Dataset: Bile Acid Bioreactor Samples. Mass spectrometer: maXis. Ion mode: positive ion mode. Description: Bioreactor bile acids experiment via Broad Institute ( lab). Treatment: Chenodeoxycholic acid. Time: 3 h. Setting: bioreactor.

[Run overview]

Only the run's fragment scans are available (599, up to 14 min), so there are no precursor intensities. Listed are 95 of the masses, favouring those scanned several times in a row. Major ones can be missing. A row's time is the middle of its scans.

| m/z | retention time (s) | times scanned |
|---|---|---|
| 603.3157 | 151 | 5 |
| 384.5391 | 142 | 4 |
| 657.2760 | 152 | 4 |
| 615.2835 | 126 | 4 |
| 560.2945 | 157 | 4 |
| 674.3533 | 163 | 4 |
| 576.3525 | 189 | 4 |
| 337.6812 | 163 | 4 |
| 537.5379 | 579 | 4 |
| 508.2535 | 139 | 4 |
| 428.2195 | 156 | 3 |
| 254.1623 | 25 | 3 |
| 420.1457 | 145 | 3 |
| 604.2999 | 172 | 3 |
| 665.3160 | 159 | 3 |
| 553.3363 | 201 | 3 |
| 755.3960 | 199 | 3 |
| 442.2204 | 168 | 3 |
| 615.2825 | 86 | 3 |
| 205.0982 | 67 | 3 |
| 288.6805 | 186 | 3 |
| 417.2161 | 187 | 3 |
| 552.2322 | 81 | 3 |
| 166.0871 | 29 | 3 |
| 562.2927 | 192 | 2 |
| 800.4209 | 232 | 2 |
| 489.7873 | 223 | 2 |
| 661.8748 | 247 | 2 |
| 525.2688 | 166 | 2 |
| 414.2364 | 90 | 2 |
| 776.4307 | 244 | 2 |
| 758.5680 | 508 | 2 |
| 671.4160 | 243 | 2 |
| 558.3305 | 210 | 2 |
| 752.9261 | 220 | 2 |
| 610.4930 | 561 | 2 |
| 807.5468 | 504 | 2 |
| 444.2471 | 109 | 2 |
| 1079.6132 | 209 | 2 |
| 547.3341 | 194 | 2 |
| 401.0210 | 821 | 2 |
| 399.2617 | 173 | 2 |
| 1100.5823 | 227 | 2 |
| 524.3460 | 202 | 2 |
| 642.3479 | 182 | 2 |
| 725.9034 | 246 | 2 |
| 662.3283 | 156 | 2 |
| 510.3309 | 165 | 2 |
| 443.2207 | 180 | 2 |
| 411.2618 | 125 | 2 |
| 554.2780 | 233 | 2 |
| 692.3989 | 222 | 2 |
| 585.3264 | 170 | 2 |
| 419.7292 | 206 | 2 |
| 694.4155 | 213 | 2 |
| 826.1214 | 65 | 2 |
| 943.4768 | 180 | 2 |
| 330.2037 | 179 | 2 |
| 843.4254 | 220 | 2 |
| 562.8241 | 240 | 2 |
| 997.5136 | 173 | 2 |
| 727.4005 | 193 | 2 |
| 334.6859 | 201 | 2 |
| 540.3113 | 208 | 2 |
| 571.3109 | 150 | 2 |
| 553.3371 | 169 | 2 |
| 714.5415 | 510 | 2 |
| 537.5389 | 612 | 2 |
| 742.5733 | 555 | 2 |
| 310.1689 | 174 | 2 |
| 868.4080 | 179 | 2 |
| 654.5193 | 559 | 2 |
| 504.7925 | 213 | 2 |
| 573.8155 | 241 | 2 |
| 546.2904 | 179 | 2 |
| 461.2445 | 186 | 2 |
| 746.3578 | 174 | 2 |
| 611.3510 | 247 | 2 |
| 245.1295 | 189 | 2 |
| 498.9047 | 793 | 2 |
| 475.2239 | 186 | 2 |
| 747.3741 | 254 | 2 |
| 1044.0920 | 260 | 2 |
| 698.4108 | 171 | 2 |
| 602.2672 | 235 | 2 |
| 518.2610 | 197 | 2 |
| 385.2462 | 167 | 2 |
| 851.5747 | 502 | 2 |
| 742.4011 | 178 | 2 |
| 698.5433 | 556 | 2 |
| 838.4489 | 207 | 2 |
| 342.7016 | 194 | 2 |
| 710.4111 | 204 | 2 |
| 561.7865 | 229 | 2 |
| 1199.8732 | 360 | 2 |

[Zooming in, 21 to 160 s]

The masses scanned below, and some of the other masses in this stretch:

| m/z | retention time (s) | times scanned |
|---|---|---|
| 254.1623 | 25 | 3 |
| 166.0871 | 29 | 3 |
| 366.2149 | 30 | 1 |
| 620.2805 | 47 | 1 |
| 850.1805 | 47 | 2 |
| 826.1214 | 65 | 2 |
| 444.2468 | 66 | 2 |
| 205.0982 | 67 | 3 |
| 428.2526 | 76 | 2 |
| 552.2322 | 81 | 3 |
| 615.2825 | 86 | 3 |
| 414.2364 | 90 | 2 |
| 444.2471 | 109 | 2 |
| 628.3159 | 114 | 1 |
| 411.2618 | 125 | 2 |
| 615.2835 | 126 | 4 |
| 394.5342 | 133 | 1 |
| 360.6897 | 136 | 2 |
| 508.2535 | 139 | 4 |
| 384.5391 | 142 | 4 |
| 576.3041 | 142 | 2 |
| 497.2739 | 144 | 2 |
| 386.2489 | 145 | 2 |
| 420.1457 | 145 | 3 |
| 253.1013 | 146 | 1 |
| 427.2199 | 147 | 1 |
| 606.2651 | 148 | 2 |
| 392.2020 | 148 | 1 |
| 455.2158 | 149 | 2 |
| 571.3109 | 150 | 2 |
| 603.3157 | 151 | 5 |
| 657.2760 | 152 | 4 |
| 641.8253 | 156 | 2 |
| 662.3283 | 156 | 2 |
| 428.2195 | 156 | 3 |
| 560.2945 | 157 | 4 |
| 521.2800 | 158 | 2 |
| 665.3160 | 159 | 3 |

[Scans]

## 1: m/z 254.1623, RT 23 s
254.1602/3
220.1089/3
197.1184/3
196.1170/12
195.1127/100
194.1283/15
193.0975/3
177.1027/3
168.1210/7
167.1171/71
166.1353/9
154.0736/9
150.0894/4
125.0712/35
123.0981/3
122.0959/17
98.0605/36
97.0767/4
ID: Tentatively Verpacamide A, NC(N)=NCCCC1NC(=O)C2CCCN2C1=O or a related isomer (C11H19N5O2, [M+H]+). (p = 0.67). Likely class: Carboxylic acids and derivatives.
Fragment ions:
- 254.1602 precursor
- 195.1127 C10H15N2O2+ (CH5N3 lost)
- 194.1283 C10H16N3O+ (CH4N2O lost)
- 167.1171 C9H15N2O+ (C2H5N3O lost)
- 166.1353 C9H16N3+ (C2H4N2O2 lost)
- 154.0736 C5H8N5O+
- 125.0712 C6H9N2O+
- 122.0959 C8H12N+
- 98.0605 C5H8NO+
- 97.0767 C5H9N2+

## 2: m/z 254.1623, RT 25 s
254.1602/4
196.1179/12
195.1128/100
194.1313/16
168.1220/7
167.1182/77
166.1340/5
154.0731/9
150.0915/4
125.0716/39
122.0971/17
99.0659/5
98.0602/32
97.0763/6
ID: Tentatively Verpacamide A, NC(N)=NCCCC1NC(=O)C2CCCN2C1=O or a related isomer (C11H19N5O2, [M+H]+). (p = 0.67).
Fragment ions:
- 254.1602 precursor
- 195.1128 C10H15N2O2+ (CH5N3 lost)
- 194.1313 C10H16N3O+ (CH4N2O lost)
- 167.1182 C9H15N2O+ (C2H5N3O lost)
- 166.1340 C9H16N3+ (C2H4N2O2 lost)
- 154.0731 C5H8N5O+
- 125.0716 C6H9N2O+
- 122.0971 C8H12N+
- 98.0602 C5H8NO+
- 97.0763 C5H9N2+

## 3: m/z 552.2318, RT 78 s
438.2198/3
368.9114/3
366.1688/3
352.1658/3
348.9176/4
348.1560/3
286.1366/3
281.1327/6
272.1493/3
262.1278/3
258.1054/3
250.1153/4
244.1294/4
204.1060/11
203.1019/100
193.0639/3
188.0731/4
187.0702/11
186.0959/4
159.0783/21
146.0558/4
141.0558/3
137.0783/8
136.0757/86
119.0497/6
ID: Tentatively CC(NC(=O)C(N)CC(=O)O)C(=O)NC(Cc1ccc(O)cc1)C(=O)N1CCCC1C(=O)NC(CO)C(=O)O or a related isomer (C24H33N5O10, [M+H]+). (p = 0.53). Likely class: Polypeptides.
Fragment ions:
- 203.1019 C8H15N2O4+
- 159.0783 C6H11N2O3+
- 136.0757 C8H10NO+
- 119.0497 C8H7O+

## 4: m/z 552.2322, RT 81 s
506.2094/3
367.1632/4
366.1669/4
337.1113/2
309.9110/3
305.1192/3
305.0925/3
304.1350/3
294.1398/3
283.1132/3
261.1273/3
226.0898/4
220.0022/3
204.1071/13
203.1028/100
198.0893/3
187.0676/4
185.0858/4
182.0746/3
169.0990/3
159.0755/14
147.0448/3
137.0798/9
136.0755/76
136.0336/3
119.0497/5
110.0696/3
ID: Tentatively CC(NC(=O)C(N)CC(=O)O)C(=O)NC(Cc1ccc(O)cc1)C(=O)N1CCCC1C(=O)NC(CO)C(=O)O or a related isomer (C24H33N5O10, [M+H]+). (p = 0.53). Likely class: Polypeptides.
Fragment ions:
- 203.1028 C8H15N2O4+
- 136.0755 C8H10NO+
- 119.0497 C8H7O+

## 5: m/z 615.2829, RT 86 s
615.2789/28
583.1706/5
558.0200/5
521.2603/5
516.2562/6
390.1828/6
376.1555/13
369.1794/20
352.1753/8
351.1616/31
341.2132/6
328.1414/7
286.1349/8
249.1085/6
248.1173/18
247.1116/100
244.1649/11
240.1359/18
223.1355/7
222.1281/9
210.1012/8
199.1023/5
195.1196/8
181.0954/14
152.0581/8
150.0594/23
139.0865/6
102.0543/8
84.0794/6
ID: C26H43N6O9S+; most likely C26H42N6O9S as [M+H]+. No structure assigned. A better scan would help confirm this. (p = 0.91).
Chance of each structure for C26H42N6O9S [M+H]+:
- CSCCC(NC(=O)C1CCCN1C(=O)C(CCC(=O)O)NC(=O)C(CCCCN)NC(=O)C1CCC(=O)N1)C(=O)O (in silico): 18%
- other: 82%
Fragment ions:
- 615.2789 precursor
- 244.1649 C11H22N3O3+
- 150.0594 C5H12NO2S+
- 139.0865 C7H11N2O+
- 102.0543 C4H8NO2+
- 84.0794 C5H10N+

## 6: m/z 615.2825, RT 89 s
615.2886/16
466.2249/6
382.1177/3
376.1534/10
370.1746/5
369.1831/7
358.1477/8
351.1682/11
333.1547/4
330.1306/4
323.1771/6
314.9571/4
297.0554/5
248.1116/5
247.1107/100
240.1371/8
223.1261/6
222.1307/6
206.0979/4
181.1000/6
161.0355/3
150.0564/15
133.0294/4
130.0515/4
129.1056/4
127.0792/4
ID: C26H43N6O9S+; most likely C26H42N6O9S as [M+H]+. No structure assigned. A better scan would help confirm this. (p = 0.87).
Chance of each structure for C26H42N6O9S [M+H]+:
- CSCCC(NC(=O)C1CCCN1C(=O)C(CCC(=O)O)NC(=O)C(CCCCN)NC(=O)C1CCC(=O)N1)C(=O)O (in silico): 17%
- other: 83%
Fragment ions:
- 615.2886 precursor
- 223.1261 C12H19N2S+
- 222.1307 C13H20NS+
- 150.0564 C8H8NO2+

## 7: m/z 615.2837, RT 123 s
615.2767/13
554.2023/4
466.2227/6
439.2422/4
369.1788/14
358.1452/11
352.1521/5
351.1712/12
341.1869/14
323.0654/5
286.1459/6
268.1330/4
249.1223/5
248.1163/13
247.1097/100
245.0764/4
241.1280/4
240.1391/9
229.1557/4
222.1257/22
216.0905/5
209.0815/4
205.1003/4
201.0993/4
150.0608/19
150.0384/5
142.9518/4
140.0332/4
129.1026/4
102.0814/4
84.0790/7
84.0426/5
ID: C26H43N6O9S+; most likely C26H42N6O9S as [M+H]+. No structure assigned. (p = 0.90).
Chance of each structure for C26H42N6O9S [M+H]+:
- CSCCC(NC(=O)C1CCCN1C(=O)C(CCC(=O)O)NC(=O)C(CCCCN)NC(=O)C1CCC(=O)N1)C(=O)O (in silico): 23%
- other: 77%
Fragment ions:
- 615.2767 precursor
- 229.1557 C11H21N2O3+
- 201.0993 C7H13N4O3+
- 129.1026 C6H13N2O+
- 84.0790 C5H10N+

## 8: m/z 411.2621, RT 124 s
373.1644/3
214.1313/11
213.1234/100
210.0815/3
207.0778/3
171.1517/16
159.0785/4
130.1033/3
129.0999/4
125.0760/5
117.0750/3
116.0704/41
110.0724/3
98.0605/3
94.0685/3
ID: Likely CC(C)C(N)C(=O)NC(C(=O)N1CCCC1C(=O)N1CCCC1C(=O)O)C(C)C or a close isomer (C20H34N4O5, [M+H]+). (p = 0.76).
Fragment ions:
- 213.1234 C10H17N2O3+
- 116.0704 C5H10NO2+

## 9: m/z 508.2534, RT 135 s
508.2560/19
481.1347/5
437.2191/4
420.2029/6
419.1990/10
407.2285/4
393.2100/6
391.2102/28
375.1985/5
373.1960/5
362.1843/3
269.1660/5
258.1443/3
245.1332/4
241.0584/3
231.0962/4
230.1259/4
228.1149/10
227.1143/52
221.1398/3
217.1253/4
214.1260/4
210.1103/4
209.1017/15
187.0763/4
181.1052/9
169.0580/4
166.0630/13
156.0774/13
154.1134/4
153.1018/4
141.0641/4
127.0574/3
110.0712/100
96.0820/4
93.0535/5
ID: C22H34N7O7+; most likely C22H33N7O7 as [M+H]+. No structure assigned. (p = 0.72).
Fragment ions:
- 508.2560 precursor
- 420.2029 C18H26N7O5+ (C4H8O2 lost)
- 391.2102 C18H27N6O4+
- 375.1985 C14H27N6O6+
- 269.1660 C17H21N2O+
- 156.0774 C6H10N3O2+
- 153.1018 C8H13N2O+
- 110.0712 C5H8N3+

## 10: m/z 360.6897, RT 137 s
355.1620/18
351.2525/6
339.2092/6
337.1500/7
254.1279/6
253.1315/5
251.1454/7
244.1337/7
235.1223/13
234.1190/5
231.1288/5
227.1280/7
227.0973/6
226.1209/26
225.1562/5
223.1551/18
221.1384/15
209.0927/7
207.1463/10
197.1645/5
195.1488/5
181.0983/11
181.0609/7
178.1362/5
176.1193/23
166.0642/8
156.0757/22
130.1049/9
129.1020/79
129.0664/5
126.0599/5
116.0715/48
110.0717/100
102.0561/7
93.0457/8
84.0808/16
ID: Low-mass fragments fit 116.0715 C5H10NO2+, 102.0561 C4H8NO2+, 84.0808 C5H10N+. Often a marker: 84.0808 (lysine or pipecolate immonium); isomers are possible. No formula scored well. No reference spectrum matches.

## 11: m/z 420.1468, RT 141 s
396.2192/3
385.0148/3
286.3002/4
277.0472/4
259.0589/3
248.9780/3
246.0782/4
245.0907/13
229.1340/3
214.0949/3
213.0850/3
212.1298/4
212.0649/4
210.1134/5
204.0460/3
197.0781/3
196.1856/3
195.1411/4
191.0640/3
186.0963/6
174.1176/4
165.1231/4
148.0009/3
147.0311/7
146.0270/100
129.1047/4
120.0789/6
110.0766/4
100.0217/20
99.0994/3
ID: C16H26N3O8S+; most likely C16H25N3O8S as [M+H]+. No structure assigned. (p = 0.75).
Fragment ions:
- 245.0907 C13H13N2O3+
- 212.1298 C11H18NO3+
- 210.1134 C11H16NO3+
- 186.0963 C9H16NOS+
- 165.1231 C6H17N2O3+
- 146.0270 C5H8NO2S+
- 100.0217 C4H6NS+

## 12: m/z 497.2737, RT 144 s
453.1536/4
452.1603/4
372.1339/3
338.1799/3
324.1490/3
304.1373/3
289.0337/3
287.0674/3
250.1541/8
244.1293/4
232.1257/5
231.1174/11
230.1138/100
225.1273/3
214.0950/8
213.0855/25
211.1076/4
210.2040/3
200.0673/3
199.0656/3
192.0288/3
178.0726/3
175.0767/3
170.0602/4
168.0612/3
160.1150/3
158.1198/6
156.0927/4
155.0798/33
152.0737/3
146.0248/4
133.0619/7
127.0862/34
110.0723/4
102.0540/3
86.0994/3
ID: Tentatively CCC(C)C(NC(=O)C1CCCN1C(=O)CN)C(=O)N1CCCC1C(=O)NC(CC(N)=O)C(=O)O or a related isomer (C22H36N6O7, [M+H]+). (p = 0.52). Likely class: Polypeptides.
Fragment ions:
- 230.1138 C9H16N3O4+
- 133.0619 C4H9N2O3+
- 127.0862 C6H11N2O+
- 110.0723 C5H8N3+

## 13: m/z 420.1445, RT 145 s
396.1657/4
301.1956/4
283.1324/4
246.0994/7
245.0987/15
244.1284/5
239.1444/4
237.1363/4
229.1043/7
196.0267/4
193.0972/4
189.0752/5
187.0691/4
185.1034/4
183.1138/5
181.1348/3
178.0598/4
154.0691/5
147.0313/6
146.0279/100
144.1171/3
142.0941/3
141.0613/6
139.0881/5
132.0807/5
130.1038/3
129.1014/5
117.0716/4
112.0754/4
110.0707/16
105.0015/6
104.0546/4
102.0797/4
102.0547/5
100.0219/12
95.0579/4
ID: C16H26N3O8S+; most likely C16H25N3O8S as [M+H]+. No structure assigned. A better scan would help confirm this. (p = 0.75).
Fragment ions:
- 244.1284 C10H18N3O4+
- 183.1138 C9H15N2O2+
- 178.0598 C8H8N3O2+
- 154.0691 C8H12NS+
- 146.0279 C5H8NO2S+
- 139.0881 C7H11N2O+
- 132.0807 C9H10N+
- 129.1014 C6H13N2O+
- 110.0707 C5H8N3+
- 105.0015 C3H5O2S+
- 104.0546 C4H10NS+
- 102.0547 C4H8NO2+
- 100.0219 C4H6NS+

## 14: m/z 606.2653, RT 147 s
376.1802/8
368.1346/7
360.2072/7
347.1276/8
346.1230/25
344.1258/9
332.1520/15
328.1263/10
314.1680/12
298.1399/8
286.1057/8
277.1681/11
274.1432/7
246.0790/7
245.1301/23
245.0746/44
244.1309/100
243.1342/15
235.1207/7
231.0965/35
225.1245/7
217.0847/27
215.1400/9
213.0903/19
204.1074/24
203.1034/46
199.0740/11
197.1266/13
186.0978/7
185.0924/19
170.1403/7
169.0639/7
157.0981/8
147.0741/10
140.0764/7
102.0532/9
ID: C24H40N5O13+; most likely C24H39N5O13 as [M+H]+. No structure assigned. (p = 0.75).
Fragment ions:
- 298.1399 C13H20N3O5+
- 243.1342 C11H19N2O4+
- 225.1245 C11H17N2O3+
- 215.1400 C10H19N2O3+
- 213.0903 C14H13O2+
- 204.1074 C6H14N5O3+
- 203.1034 C8H15N2O4+
- 185.0924 C8H13N2O3+
- 170.1403 C7H16N5+
- 169.0639 C12H9O+
- 157.0981 C7H13N2O2+

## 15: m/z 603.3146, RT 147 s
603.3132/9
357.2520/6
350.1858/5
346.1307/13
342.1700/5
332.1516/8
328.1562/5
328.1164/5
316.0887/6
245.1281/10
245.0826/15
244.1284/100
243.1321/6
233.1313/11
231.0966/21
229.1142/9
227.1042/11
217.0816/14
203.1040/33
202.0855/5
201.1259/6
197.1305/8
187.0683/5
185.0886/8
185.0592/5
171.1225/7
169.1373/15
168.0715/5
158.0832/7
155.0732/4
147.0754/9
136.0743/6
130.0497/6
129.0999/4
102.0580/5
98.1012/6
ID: Tentatively CC(C)C(N)C(=O)N1CCCC1C(=O)NC(Cc1ccc(O)cc1)C(=O)N1CCCC1C(=O)NC(CCC(N)=O)C(=O)O or a related isomer (C29H42N6O8, [M+H]+). (p = 0.70). Likely class: Polypeptides. A better scan would help confirm this.
Fragment ions:
- 603.3132 precursor
- 346.1307 C18H20NO6+
- 332.1516 C18H22NO5+
- 245.1281 C14H17N2O2+
- 229.1142 C5H17N4O6+
- 202.0855 C12H12NO2+
- 171.1225 C7H15N4O+
- 158.0832 C7H12NO3+
- 130.0497 C5H8NO3+

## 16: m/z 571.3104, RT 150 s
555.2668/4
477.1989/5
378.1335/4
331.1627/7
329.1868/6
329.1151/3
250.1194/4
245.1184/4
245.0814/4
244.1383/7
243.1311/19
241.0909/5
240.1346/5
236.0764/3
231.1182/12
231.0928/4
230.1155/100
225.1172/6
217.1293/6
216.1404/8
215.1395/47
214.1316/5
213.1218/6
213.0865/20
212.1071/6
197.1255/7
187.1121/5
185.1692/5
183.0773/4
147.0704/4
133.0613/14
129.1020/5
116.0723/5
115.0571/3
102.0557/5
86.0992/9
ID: Ion formula probably C25H43N6O9+. (p = 0.57).
Chance of each structure for C25H42N6O9 [M+H]+:
- CCC(C)C(NC(=O)C(N)CCC(=O)O)C(=O)NC(C(=O)N1CCCC1C(=O)NC(CC(N)=O)C(=O)O)C(C)C: 29%
- other: 71%
Fragment ions:
- 244.1383 C9H18N5O3+
- 243.1311 C6H19N4O6+
- 240.1346 C11H18N3O3+
- 225.1172 C6H17N4O5+
- 217.1293 C8H17N4O3+
- 215.1395 C10H19N2O3+
- 212.1071 C14H14NO+
- 197.1255 C5H17N4O4+
- 187.1121 C13H15O+
- 183.0773 C8H11N2O3+
- 133.0613 C4H9N2O3+
- 129.1020 C6H13N2O+
- 116.0723 C5H10NO2+
- 102.0557 C4H8NO2+

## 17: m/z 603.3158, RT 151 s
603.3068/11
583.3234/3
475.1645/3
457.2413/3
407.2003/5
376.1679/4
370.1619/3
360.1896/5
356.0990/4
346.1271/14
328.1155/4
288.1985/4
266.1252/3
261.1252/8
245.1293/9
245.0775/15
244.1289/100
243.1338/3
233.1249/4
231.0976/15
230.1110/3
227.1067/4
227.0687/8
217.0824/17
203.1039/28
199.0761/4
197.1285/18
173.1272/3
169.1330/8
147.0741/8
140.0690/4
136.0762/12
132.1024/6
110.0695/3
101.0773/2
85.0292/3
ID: Likely CC(C)C(N)C(=O)N1CCCC1C(=O)NC(Cc1ccc(O)cc1)C(=O)N1CCCC1C(=O)NC(CCC(N)=O)C(=O)O or a close isomer (C29H42N6O8, [M+H]+). (p = 0.72).
Fragment ions:
- 244.1289 C10H18N3O4+
- 199.0761 C13H11O2+
- 197.1285 C10H17N2O2+
- 169.1330 C9H17N2O+
- 136.0762 C8H10NO+
- 132.1024 C6H14NO2+

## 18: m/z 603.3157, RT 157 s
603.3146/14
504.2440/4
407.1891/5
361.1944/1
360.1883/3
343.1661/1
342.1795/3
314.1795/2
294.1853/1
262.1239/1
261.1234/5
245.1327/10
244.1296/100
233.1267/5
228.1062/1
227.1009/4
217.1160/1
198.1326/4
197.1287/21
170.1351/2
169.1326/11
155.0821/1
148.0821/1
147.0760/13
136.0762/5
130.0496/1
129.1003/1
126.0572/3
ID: Likely CC(C)C(N)C(=O)N1CCCC1C(=O)NC(Cc1ccc(O)cc1)C(=O)N1CCCC1C(=O)NC(CCC(N)=O)C(=O)O or a close isomer (C29H42N6O8, [M+H]+). (p = 0.78). Likely class: Polypeptides.
Fragment ions:
- 603.3146 precursor
- 261.1234 C14H17N2O3+
- 244.1296 C10H18N3O4+
- 197.1287 C10H17N2O2+
- 147.0760 C5H11N2O3+
- 136.0762 C8H10NO+

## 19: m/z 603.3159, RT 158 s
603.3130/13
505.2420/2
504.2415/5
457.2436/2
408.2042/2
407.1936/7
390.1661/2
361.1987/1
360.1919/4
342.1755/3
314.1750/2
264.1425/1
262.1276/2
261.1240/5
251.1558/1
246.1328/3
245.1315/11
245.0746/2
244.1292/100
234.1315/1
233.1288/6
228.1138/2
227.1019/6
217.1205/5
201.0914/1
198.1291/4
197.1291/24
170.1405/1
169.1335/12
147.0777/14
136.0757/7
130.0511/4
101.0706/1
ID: Likely CC(C)C(N)C(=O)N1CCCC1C(=O)NC(Cc1ccc(O)cc1)C(=O)N1CCCC1C(=O)NC(CCC(N)=O)C(=O)O or a close isomer (C29H42N6O8, [M+H]+). (p = 0.79).
Fragment ions:
- 603.3130 precursor
- 504.2415 C24H34N5O7+ (C5H9NO lost)
- 261.1240 C14H17N2O3+
- 244.1292 C10H18N3O4+
- 233.1288 C13H17N2O2+
- 197.1291 C10H17N2O2+
- 169.1335 C9H17N2O+
- 147.0777 C5H11N2O3+
- 136.0757 C8H10NO+
- 130.0511 C5H8NO3+

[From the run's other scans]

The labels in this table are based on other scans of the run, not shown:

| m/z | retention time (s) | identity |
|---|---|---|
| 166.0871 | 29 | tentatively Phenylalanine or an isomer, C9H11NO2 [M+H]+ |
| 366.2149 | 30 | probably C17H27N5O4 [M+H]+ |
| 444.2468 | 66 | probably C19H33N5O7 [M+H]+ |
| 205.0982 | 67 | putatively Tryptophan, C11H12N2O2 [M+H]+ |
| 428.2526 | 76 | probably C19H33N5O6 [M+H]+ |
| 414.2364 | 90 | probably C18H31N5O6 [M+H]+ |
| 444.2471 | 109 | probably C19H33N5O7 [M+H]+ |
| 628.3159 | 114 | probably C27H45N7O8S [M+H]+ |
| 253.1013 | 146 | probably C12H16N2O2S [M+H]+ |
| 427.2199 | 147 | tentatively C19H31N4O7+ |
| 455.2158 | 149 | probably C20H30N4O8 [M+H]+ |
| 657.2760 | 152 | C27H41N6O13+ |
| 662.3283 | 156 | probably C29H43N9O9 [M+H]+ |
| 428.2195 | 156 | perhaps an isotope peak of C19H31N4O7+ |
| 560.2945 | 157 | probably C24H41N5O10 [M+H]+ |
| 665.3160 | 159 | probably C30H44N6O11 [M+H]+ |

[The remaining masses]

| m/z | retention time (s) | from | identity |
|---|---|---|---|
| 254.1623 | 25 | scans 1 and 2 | tentatively Verpacamide A or an isomer, C11H19N5O2 [M+H]+ |
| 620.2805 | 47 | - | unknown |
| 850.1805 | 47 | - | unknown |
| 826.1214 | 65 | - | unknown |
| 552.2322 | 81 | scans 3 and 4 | tentatively CC(NC(=O)C(N)CC(=O)O)C(=O)NC(Cc1ccc(O)cc1)C(=O)N1CCCC1C(=O)NC(CO)C(=O)O or an isomer, C24H33N5O10 [M+H]+ |
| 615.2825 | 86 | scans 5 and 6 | probably C26H42N6O9S [M+H]+ |
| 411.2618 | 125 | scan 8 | likely CC(C)C(N)C(=O)NC(C(=O)N1CCCC1C(=O)N1CCCC1C(=O)O)C(C)C or an isomer, C20H34N4O5 [M+H]+ |
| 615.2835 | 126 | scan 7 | probably C26H42N6O9S [M+H]+ |
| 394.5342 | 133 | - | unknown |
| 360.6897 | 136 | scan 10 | unknown |
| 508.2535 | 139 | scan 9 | probably C22H33N7O7 [M+H]+ |
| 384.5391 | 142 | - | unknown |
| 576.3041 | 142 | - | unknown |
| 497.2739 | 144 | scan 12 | tentatively CCC(C)C(NC(=O)C1CCCN1C(=O)CN)C(=O)N1CCCC1C(=O)NC(CC(N)=O)C(=O)O or an isomer, C22H36N6O7 [M+H]+ |
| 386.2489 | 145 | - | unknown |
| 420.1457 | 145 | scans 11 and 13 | probably C16H25N3O8S [M+H]+ |
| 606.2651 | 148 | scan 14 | probably C24H39N5O13 [M+H]+ |
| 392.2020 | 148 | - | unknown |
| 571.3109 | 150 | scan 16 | tentatively C25H43N6O9+ |
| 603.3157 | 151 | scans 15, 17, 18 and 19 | likely CC(C)C(N)C(=O)N1CCCC1C(=O)NC(Cc1ccc(O)cc1)C(=O)N1CCCC1C(=O)NC(CCC(N)=O)C(=O)O or an isomer, C29H42N6O8 [M+H]+ |
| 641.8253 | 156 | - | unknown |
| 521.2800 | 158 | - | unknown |